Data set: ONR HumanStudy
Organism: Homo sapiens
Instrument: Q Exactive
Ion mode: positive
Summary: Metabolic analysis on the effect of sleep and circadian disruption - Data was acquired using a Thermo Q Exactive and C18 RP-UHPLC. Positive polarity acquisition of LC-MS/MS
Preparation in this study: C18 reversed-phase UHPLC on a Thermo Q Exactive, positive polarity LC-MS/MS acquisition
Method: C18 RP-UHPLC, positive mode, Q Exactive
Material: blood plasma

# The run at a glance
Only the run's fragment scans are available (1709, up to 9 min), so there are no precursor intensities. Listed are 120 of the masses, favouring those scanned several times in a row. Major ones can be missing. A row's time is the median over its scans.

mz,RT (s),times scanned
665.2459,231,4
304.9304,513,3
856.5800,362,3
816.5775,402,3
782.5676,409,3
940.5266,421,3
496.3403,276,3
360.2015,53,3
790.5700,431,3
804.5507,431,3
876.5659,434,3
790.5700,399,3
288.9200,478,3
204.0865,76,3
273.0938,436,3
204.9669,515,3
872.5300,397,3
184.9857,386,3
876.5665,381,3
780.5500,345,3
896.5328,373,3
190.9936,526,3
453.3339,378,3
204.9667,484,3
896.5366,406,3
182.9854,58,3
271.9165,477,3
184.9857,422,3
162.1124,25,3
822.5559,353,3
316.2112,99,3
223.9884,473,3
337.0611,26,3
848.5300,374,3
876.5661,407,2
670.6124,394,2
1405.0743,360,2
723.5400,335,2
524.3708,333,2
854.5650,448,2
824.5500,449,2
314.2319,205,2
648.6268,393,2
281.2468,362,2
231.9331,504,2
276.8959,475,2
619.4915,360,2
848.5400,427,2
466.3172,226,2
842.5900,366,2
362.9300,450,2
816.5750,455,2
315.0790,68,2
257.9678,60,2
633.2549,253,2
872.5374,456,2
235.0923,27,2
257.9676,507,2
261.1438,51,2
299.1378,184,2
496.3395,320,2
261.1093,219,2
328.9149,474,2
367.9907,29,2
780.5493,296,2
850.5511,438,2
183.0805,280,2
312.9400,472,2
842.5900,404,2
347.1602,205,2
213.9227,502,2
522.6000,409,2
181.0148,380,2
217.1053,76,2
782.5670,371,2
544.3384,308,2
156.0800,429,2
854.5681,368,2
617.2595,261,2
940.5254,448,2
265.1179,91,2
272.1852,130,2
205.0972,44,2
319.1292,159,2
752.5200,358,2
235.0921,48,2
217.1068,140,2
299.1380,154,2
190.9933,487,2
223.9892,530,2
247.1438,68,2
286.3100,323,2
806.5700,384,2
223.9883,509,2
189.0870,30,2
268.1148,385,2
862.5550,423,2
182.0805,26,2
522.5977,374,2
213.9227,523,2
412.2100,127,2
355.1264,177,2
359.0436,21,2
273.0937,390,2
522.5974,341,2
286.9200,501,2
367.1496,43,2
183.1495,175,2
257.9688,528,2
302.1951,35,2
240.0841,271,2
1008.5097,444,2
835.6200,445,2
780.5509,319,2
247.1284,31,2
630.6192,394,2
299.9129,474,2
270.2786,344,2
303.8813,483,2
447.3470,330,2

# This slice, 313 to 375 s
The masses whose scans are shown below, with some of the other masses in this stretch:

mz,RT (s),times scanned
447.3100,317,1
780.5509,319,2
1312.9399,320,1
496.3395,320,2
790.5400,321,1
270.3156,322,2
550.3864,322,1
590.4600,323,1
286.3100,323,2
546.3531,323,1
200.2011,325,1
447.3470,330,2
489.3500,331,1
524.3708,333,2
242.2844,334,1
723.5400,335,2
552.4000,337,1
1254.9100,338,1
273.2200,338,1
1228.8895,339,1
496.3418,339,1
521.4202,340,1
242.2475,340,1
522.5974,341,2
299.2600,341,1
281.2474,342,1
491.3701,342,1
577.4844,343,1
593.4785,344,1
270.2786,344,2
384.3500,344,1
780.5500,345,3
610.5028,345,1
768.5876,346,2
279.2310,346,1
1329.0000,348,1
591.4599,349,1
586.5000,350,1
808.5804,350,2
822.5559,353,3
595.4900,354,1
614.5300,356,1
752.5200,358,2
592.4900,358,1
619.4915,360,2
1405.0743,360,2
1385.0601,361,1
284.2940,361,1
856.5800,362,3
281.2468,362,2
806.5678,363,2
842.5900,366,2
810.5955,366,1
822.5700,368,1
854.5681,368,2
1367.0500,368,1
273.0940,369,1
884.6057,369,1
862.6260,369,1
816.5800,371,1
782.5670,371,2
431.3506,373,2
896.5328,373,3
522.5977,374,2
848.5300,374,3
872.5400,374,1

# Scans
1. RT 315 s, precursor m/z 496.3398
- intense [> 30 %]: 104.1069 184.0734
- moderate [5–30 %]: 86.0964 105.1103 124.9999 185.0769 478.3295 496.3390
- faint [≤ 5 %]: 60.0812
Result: [M+H]+ of LPC 16:0, C24H50NO7P (rule-based lipid annotation). The spectrum gives chain length, not branching or attachment site.
Fragment ions: 496.3390 precursor; 478.3295 C24H49NO6P+ loss of H2O; 184.0734 C5H15NO4P+; 124.9999 C2H6O4P+; 104.1069 C5H14NO+; 86.0964 C5H12N+; 60.0812 C3H10N+

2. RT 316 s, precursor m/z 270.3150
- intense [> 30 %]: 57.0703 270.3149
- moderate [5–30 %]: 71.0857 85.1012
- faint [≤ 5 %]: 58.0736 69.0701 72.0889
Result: Composition C18H40N+; not identified further. Class: Organonitrogen compounds.
Fragment ions: 270.3149 precursor; 85.1012 C6H13+ loss of C12H27N; 71.0857 C5H11+ loss of C13H29N; 69.0701 C5H9+; 57.0703 C4H9+

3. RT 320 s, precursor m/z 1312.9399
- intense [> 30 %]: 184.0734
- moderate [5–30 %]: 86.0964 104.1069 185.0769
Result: Low-mass fragments fit 104.1069 C5H14NO+, 86.0964 C5H12N+. No confident formula. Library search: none.

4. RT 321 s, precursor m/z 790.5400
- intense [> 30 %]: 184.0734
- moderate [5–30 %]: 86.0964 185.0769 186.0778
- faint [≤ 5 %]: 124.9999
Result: Composition C45H77NO8P+; not identified further.
Fragment ions: 184.0734 C5H15NO4P+; 124.9999 C2H6O4P+; 86.0964 C5H12N+

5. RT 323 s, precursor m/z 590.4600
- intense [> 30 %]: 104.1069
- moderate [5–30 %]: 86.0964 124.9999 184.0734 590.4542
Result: Low-mass fragments fit 104.1069 C5H14NO+, 86.0964 C5H12N+. Ranked ion formulas (unconfirmed): C32H64NO8+ 0.15. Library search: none.

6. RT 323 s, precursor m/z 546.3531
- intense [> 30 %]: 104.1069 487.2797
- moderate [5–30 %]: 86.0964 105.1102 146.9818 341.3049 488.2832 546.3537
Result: Composition C26H54NNaO7P+; not identified further. Class: Glycerophospholipids.
Fragment ions: 546.3537 precursor; 487.2797 C23H45NaO7P+ loss of C3H9N; 341.3049 C21H41O3+; 146.9818 C2H5NaO4P+; 104.1069 C5H14NO+; 86.0964 C5H12N+

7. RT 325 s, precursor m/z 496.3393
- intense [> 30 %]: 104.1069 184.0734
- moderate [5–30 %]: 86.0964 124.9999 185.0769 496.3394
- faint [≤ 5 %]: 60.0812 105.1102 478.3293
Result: Level 3: LPC 16:0 | C24H50NO7P | [M+H]+.
Fragment ions: 496.3394 precursor; 478.3293 C24H49NO6P+ loss of H2O; 184.0734 C5H15NO4P+; 124.9999 C2H6O4P+; 104.1069 C5H14NO+; 86.0964 C5H12N+; 60.0812 C3H10N+

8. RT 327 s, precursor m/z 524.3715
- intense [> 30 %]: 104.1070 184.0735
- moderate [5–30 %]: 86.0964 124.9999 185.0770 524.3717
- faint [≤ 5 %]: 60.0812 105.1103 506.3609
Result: lysophosphatidylcholine; LPC 18:0; C26H54NO7P; [M+H]+.
Fragment ions: 524.3717 precursor; 506.3609 C26H53NO6P+ loss of H2O; 184.0735 C5H15NO4P+; 124.9999 C2H6O4P+; 104.1070 C5H14NO+; 86.0964 C5H12N+; 60.0812 C3H10N+

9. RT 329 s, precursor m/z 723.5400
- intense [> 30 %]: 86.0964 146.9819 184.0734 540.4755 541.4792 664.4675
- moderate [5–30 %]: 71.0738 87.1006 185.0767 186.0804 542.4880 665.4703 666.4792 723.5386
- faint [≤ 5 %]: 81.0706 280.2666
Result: Likely formula C39H77N2O6P ([M+Na]+, ion C39H77N2NaO6P+). Class: Sphingolipids.
Fragment ions: 723.5386 precursor; 666.4792 C36H70NNaO6P+ loss of C3H7N; 664.4675 C36H68NNaO6P+ loss of C3H9N; 146.9819 C2H5NaO4P+; 86.0964 C5H12N+; 81.0706 C6H9+

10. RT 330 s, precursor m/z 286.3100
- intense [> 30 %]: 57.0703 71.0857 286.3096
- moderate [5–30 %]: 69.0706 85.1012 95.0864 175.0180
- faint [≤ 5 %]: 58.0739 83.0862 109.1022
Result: Composition C18H40NO+; not identified further.
Fragment ions: 286.3096 precursor; 95.0864 C7H11+; 85.1012 C6H13+; 83.0862 C6H11+; 71.0857 C5H11+; 69.0706 C5H9+; 57.0703 C4H9+

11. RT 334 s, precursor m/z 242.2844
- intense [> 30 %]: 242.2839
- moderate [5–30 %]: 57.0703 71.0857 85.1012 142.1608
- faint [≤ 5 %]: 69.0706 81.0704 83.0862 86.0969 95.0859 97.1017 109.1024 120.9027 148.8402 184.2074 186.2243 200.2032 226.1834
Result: Composition C16H36N+; not identified further. Class: Organonitrogen compounds.
Fragment ions: 242.2839 precursor; 97.1017 C7H13+; 86.0969 C5H12N+ loss of C11H24; 85.1012 C6H13+ loss of C10H23N; 83.0862 C6H11+; 71.0857 C5H11+ loss of C11H25N; 69.0706 C5H9+; 57.0703 C4H9+ loss of C12H27N

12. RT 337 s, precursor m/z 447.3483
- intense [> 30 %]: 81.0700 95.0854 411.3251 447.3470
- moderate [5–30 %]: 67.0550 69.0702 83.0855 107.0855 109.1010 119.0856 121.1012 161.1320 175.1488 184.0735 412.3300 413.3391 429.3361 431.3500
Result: The ion is best explained as C28H47O4+.
Fragment ions: 447.3470 precursor; 429.3361 C28H45O3+ loss of H2O; 411.3251 C28H43O2+ loss of 2 H2O; 175.1488 C13H19+; 161.1320 C12H17+; 121.1012 C9H13+; 119.0856 C9H11+; 109.1010 C8H13+; 107.0855 C8H11+; 95.0854 C7H11+; 83.0855 C6H11+; 81.0700 C6H9+; 69.0702 C5H9+; 67.0550 C5H7+

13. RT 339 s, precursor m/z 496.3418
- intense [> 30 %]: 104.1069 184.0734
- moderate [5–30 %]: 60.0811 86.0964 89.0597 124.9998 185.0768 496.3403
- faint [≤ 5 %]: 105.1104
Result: LPC 16:0, C24H50NO7P, [M+H]+; lysophosphatidylcholine by its class-specific fragments. The spectrum gives chain length, not branching or attachment site.
Fragment ions: 496.3403 precursor; 184.0734 C5H15NO4P+; 124.9998 C2H6O4P+; 104.1069 C5H14NO+; 86.0964 C5H12N+; 60.0811 C3H10N+

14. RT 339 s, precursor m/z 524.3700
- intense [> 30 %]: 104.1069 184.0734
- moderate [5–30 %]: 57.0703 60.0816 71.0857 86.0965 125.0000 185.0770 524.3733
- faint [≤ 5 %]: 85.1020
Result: Fragments are those of a lysophosphatidylcholine. Mass fits LPC 18:0, C26H54NO7P, as [M+H]+. The spectrum gives chain length, not branching or attachment site.
Fragment ions: 524.3733 precursor; 184.0734 C5H15NO4P+; 125.0000 C2H6O4P+; 104.1069 C5H14NO+; 86.0965 C5H12N+; 85.1020 C6H13+; 71.0857 C5H11+; 60.0816 C3H10N+; 57.0703 C4H9+

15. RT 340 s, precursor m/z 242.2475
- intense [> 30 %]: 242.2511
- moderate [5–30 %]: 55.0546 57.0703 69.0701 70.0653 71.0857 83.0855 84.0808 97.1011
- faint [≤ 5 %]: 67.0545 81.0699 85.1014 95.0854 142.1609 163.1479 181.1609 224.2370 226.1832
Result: C15H31NO, [M+H]+: CCCCCCCCCCCCCC(=O)CN or an isomer (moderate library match). Chain isomers are possible.
Fragment ions: 224.2370 C15H30N+ loss of H2O; 97.1011 C7H13+ loss of C8H19NO; 95.0854 C7H11+; 83.0855 C6H11+ loss of C9H21NO; 81.0699 C6H9+; 71.0857 C5H11+ loss of C10H21NO; 70.0653 C4H8N+ loss of C11H24O; 69.0701 C5H9+ loss of C10H23NO; 67.0545 C5H7+; 57.0703 C4H9+ loss of C11H23NO; 55.0546 C4H7+ loss of C11H25NO

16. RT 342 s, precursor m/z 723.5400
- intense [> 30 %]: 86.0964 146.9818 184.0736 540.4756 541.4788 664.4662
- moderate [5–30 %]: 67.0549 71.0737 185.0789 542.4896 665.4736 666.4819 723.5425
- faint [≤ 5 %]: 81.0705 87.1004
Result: Likely formula C39H77N2O6P ([M+Na]+, ion C39H77N2NaO6P+). Class: Sphingolipids.
Fragment ions: 723.5425 precursor; 666.4819 C36H70NNaO6P+ loss of C3H7N; 664.4662 C36H68NNaO6P+ loss of C3H9N; 542.4896 C34H65NNaO2+ loss of C5H12NO4P; 146.9818 C2H5NaO4P+; 86.0964 C5H12N+; 81.0705 C6H9+; 67.0549 C5H7+

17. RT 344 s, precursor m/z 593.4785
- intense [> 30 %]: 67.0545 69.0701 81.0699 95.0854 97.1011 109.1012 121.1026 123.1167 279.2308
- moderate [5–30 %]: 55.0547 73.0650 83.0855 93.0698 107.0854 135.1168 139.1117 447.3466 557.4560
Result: Composition C36H65O6+; not identified further. Class: Fatty Acyls.
Fragment ions: 557.4560 C36H61O4+ loss of 2 H2O; 447.3466 C28H47O4+ loss of C8H18O2; 279.2308 C18H31O2+; 139.1117 C9H15O+; 135.1168 C10H15+; 123.1167 C9H15+; 109.1012 C8H13+; 107.0854 C8H11+; 97.1011 C7H13+; 95.0854 C7H11+; 93.0698 C7H9+; 83.0855 C6H11+; 81.0699 C6H9+; 73.0650 C4H9O+; 69.0701 C5H9+; 67.0545 C5H7+; 55.0547 C4H7+

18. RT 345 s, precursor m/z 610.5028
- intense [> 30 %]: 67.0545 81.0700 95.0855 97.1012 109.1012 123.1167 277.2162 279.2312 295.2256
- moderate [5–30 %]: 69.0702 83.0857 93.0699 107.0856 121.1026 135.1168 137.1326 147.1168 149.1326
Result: Tentatively the lipid FA 36:4;O4 (C36H64O6, [M+NH4]+).
Fragment ions: 295.2256 C18H31O3+; 279.2312 C18H31O2+; 277.2162 C18H29O2+; 149.1326 C11H17+; 147.1168 C11H15+; 137.1326 C10H17+; 135.1168 C10H15+; 123.1167 C9H15+; 109.1012 C8H13+; 107.0856 C8H11+; 97.1012 C7H13+; 95.0855 C7H11+; 93.0699 C7H9+; 83.0857 C6H11+; 81.0700 C6H9+; 69.0702 C5H9+; 67.0545 C5H7+

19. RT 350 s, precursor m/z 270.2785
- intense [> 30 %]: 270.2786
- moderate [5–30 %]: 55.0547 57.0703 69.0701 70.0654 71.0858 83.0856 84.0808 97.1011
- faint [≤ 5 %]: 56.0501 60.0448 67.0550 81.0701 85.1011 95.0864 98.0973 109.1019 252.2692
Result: Composition C17H36NO+; not identified further.
Fragment ions: 270.2786 precursor; 252.2692 C17H34N+ loss of H2O; 109.1019 C8H13+; 98.0973 C6H12N+ loss of C11H24O; 97.1011 C7H13+ loss of C10H23NO; 95.0864 C7H11+; 85.1011 C6H13+ loss of C11H23NO; 84.0808 C5H10N+ loss of C12H26O; 83.0856 C6H11+ loss of C11H25NO; 81.0701 C6H9+; 71.0858 C5H11+ loss of C12H25NO; 70.0654 C4H8N+; 69.0701 C5H9+; 67.0550 C5H7+; 60.0448 C2H6NO+; 57.0703 C4H9+; 56.0501 C3H6N+; 55.0547 C4H7+

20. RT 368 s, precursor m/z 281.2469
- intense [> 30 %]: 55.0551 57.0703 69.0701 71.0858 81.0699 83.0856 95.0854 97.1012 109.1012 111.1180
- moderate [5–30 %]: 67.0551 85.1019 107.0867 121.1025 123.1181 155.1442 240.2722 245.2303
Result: Composition C18H33O2+; not identified further. Class: Fatty Acyls.
Fragment ions: 109.1012 C8H13+ loss of C10H20O2; 97.1012 C7H13+ loss of C11H20O2; 95.0854 C7H11+ loss of C11H22O2; 85.1019 C6H13+ loss of C12H20O2; 83.0856 C6H11+ loss of C12H22O2; 81.0699 C6H9+; 71.0858 C5H11+; 69.0701 C5H9+; 67.0551 C5H7+; 57.0703 C4H9+; 55.0551 C4H7+

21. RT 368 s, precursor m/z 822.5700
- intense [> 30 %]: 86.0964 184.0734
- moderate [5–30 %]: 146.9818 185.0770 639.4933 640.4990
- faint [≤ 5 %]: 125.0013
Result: Likely formula C46H80NO9P ([M+H]+, ion C46H81NO9P+). Class: Glycerophospholipids.
Fragment ions: 184.0734 C5H15NO4P+; 86.0964 C5H12N+

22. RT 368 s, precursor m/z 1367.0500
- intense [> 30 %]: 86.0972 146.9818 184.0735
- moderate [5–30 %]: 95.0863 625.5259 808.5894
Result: Low-mass fragments fit 95.0863 C7H11+, 86.0972 C5H12N+. No confident formula. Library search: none.

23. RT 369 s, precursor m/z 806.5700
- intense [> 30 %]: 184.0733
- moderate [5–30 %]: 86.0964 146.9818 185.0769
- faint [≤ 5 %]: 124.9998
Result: [M+H]+ of PC 38:6, C46H80NO8P.
Fragment ions: 184.0733 C5H15NO4P+; 124.9998 C2H6O4P+; 86.0964 C5H12N+

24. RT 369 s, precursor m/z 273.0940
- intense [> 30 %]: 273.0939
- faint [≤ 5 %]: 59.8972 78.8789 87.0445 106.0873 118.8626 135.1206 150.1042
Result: Tentative composition C10H18NaO7+. Another ion of the same compound would help confirm this.

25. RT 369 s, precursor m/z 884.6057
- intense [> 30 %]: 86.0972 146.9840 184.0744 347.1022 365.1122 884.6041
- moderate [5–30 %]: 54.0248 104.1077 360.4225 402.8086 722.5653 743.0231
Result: Low-mass fragments fit 104.1077 C5H14NO+, 86.0972 C5H12N+. No confident formula. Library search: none.

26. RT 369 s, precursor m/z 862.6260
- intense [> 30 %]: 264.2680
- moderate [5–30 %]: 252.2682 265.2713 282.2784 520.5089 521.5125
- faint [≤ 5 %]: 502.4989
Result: Hex2Cer 18:1;O2/16:0, C46H87NO13, [M+H]+ (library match). (dihexosylceramide).
Fragment ions: 520.5089 C34H66NO2+; 502.4989 C34H64NO+; 282.2784 C18H36NO+; 264.2680 C18H34N+; 252.2682 C17H34N+

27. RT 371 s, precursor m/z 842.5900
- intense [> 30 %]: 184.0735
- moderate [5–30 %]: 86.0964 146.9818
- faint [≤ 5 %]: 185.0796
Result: Tentatively the lipid PC 38:4;O2 (C46H84NO10P, [M+H]+).
Fragment ions: 184.0735 C5H15NO4P+; 86.0964 C5H12N+

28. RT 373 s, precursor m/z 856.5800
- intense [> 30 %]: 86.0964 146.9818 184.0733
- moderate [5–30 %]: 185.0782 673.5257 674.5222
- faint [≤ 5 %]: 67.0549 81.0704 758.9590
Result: Tentative composition C48H84NNaO8P+. Class: Glycerophospholipids.
Fragment ions: 146.9818 C2H5NaO4P+; 86.0964 C5H12N+; 81.0704 C6H9+; 67.0549 C5H7+

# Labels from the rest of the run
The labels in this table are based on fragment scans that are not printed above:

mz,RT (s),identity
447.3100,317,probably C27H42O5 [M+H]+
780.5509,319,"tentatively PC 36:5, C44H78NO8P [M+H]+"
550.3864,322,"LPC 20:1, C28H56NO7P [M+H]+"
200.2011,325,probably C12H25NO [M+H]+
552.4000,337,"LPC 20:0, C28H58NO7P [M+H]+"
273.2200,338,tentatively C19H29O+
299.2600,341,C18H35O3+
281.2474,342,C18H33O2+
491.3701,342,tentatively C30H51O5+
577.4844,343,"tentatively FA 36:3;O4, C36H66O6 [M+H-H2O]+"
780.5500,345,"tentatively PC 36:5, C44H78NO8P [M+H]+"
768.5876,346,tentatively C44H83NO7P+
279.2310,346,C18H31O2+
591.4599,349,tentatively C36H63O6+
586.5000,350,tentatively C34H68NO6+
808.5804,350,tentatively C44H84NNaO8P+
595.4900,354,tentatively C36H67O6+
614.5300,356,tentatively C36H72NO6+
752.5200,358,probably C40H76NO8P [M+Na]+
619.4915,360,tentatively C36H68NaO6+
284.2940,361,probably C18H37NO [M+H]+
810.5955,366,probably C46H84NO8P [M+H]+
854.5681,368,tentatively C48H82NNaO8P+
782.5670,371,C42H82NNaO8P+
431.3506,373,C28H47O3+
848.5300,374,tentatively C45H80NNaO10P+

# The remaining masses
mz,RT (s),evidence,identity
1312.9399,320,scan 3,unassigned
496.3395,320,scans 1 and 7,"LPC 16:0, C24H50NO7P [M+H]+"
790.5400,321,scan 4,C45H77NO8P+
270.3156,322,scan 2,C18H40N+
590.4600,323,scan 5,unassigned
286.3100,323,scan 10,C18H40NO+
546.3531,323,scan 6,C26H54NNaO7P+
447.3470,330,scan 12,C28H47O4+
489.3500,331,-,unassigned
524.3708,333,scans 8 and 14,"LPC 18:0, C26H54NO7P [M+H]+"
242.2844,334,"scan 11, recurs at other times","C16H36N+ (perhaps background, or a peak's tail)"
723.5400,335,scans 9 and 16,probably C39H77N2O6P [M+Na]+
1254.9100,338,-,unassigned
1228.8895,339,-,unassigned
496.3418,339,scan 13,"LPC 16:0, C24H50NO7P [M+H]+"
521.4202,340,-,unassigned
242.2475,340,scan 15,"tentatively CCCCCCCCCCCCCC(=O)CN or an isomer, C15H31NO [M+H]+"
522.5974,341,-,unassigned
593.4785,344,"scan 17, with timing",probably [M+H]+ of the molecule that gives 610.5028 (tentatively FA 36:4;O4)
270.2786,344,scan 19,C17H36NO+
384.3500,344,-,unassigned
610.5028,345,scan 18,"tentatively FA 36:4;O4, C36H64O6 [M+NH4]+"
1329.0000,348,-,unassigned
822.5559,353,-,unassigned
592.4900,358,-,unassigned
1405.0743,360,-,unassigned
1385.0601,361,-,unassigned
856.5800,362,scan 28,tentatively C48H84NNaO8P+
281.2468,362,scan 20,C18H33O2+
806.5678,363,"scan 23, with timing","PC 38:6, C46H80NO8P [M+H]+, though it may just be [M+H-2H2O]+ of the molecule that gives 842.5900 (tentatively PC 38:4;O2)"
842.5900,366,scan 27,"tentatively PC 38:4;O2, C46H84NO10P [M+H]+"
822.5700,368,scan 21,probably C46H80NO9P [M+H]+
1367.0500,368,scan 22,unassigned
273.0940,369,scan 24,tentatively C10H18NaO7+
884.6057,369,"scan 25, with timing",probably [M+Na]+ of the molecule that gives 862.6260 (putatively Hex2Cer 18:1;O2/16:0)
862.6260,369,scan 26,"putatively Hex2Cer 18:1;O2/16:0, C46H87NO13 [M+H]+"
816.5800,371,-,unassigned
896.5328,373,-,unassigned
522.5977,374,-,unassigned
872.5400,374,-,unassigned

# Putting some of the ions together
- At 345 s, 2 masses probably come from one molecule, tentatively FA 36:4;O4 (C36H64O6): 610.5028 [M+NH4]+ and 593.4785 [M+H]+.
- At 369 s, 2 masses probably come from one molecule, putatively Hex2Cer 18:1;O2/16:0 (C46H87NO13): 862.6260 [M+H]+ and 884.6057 [M+Na]+.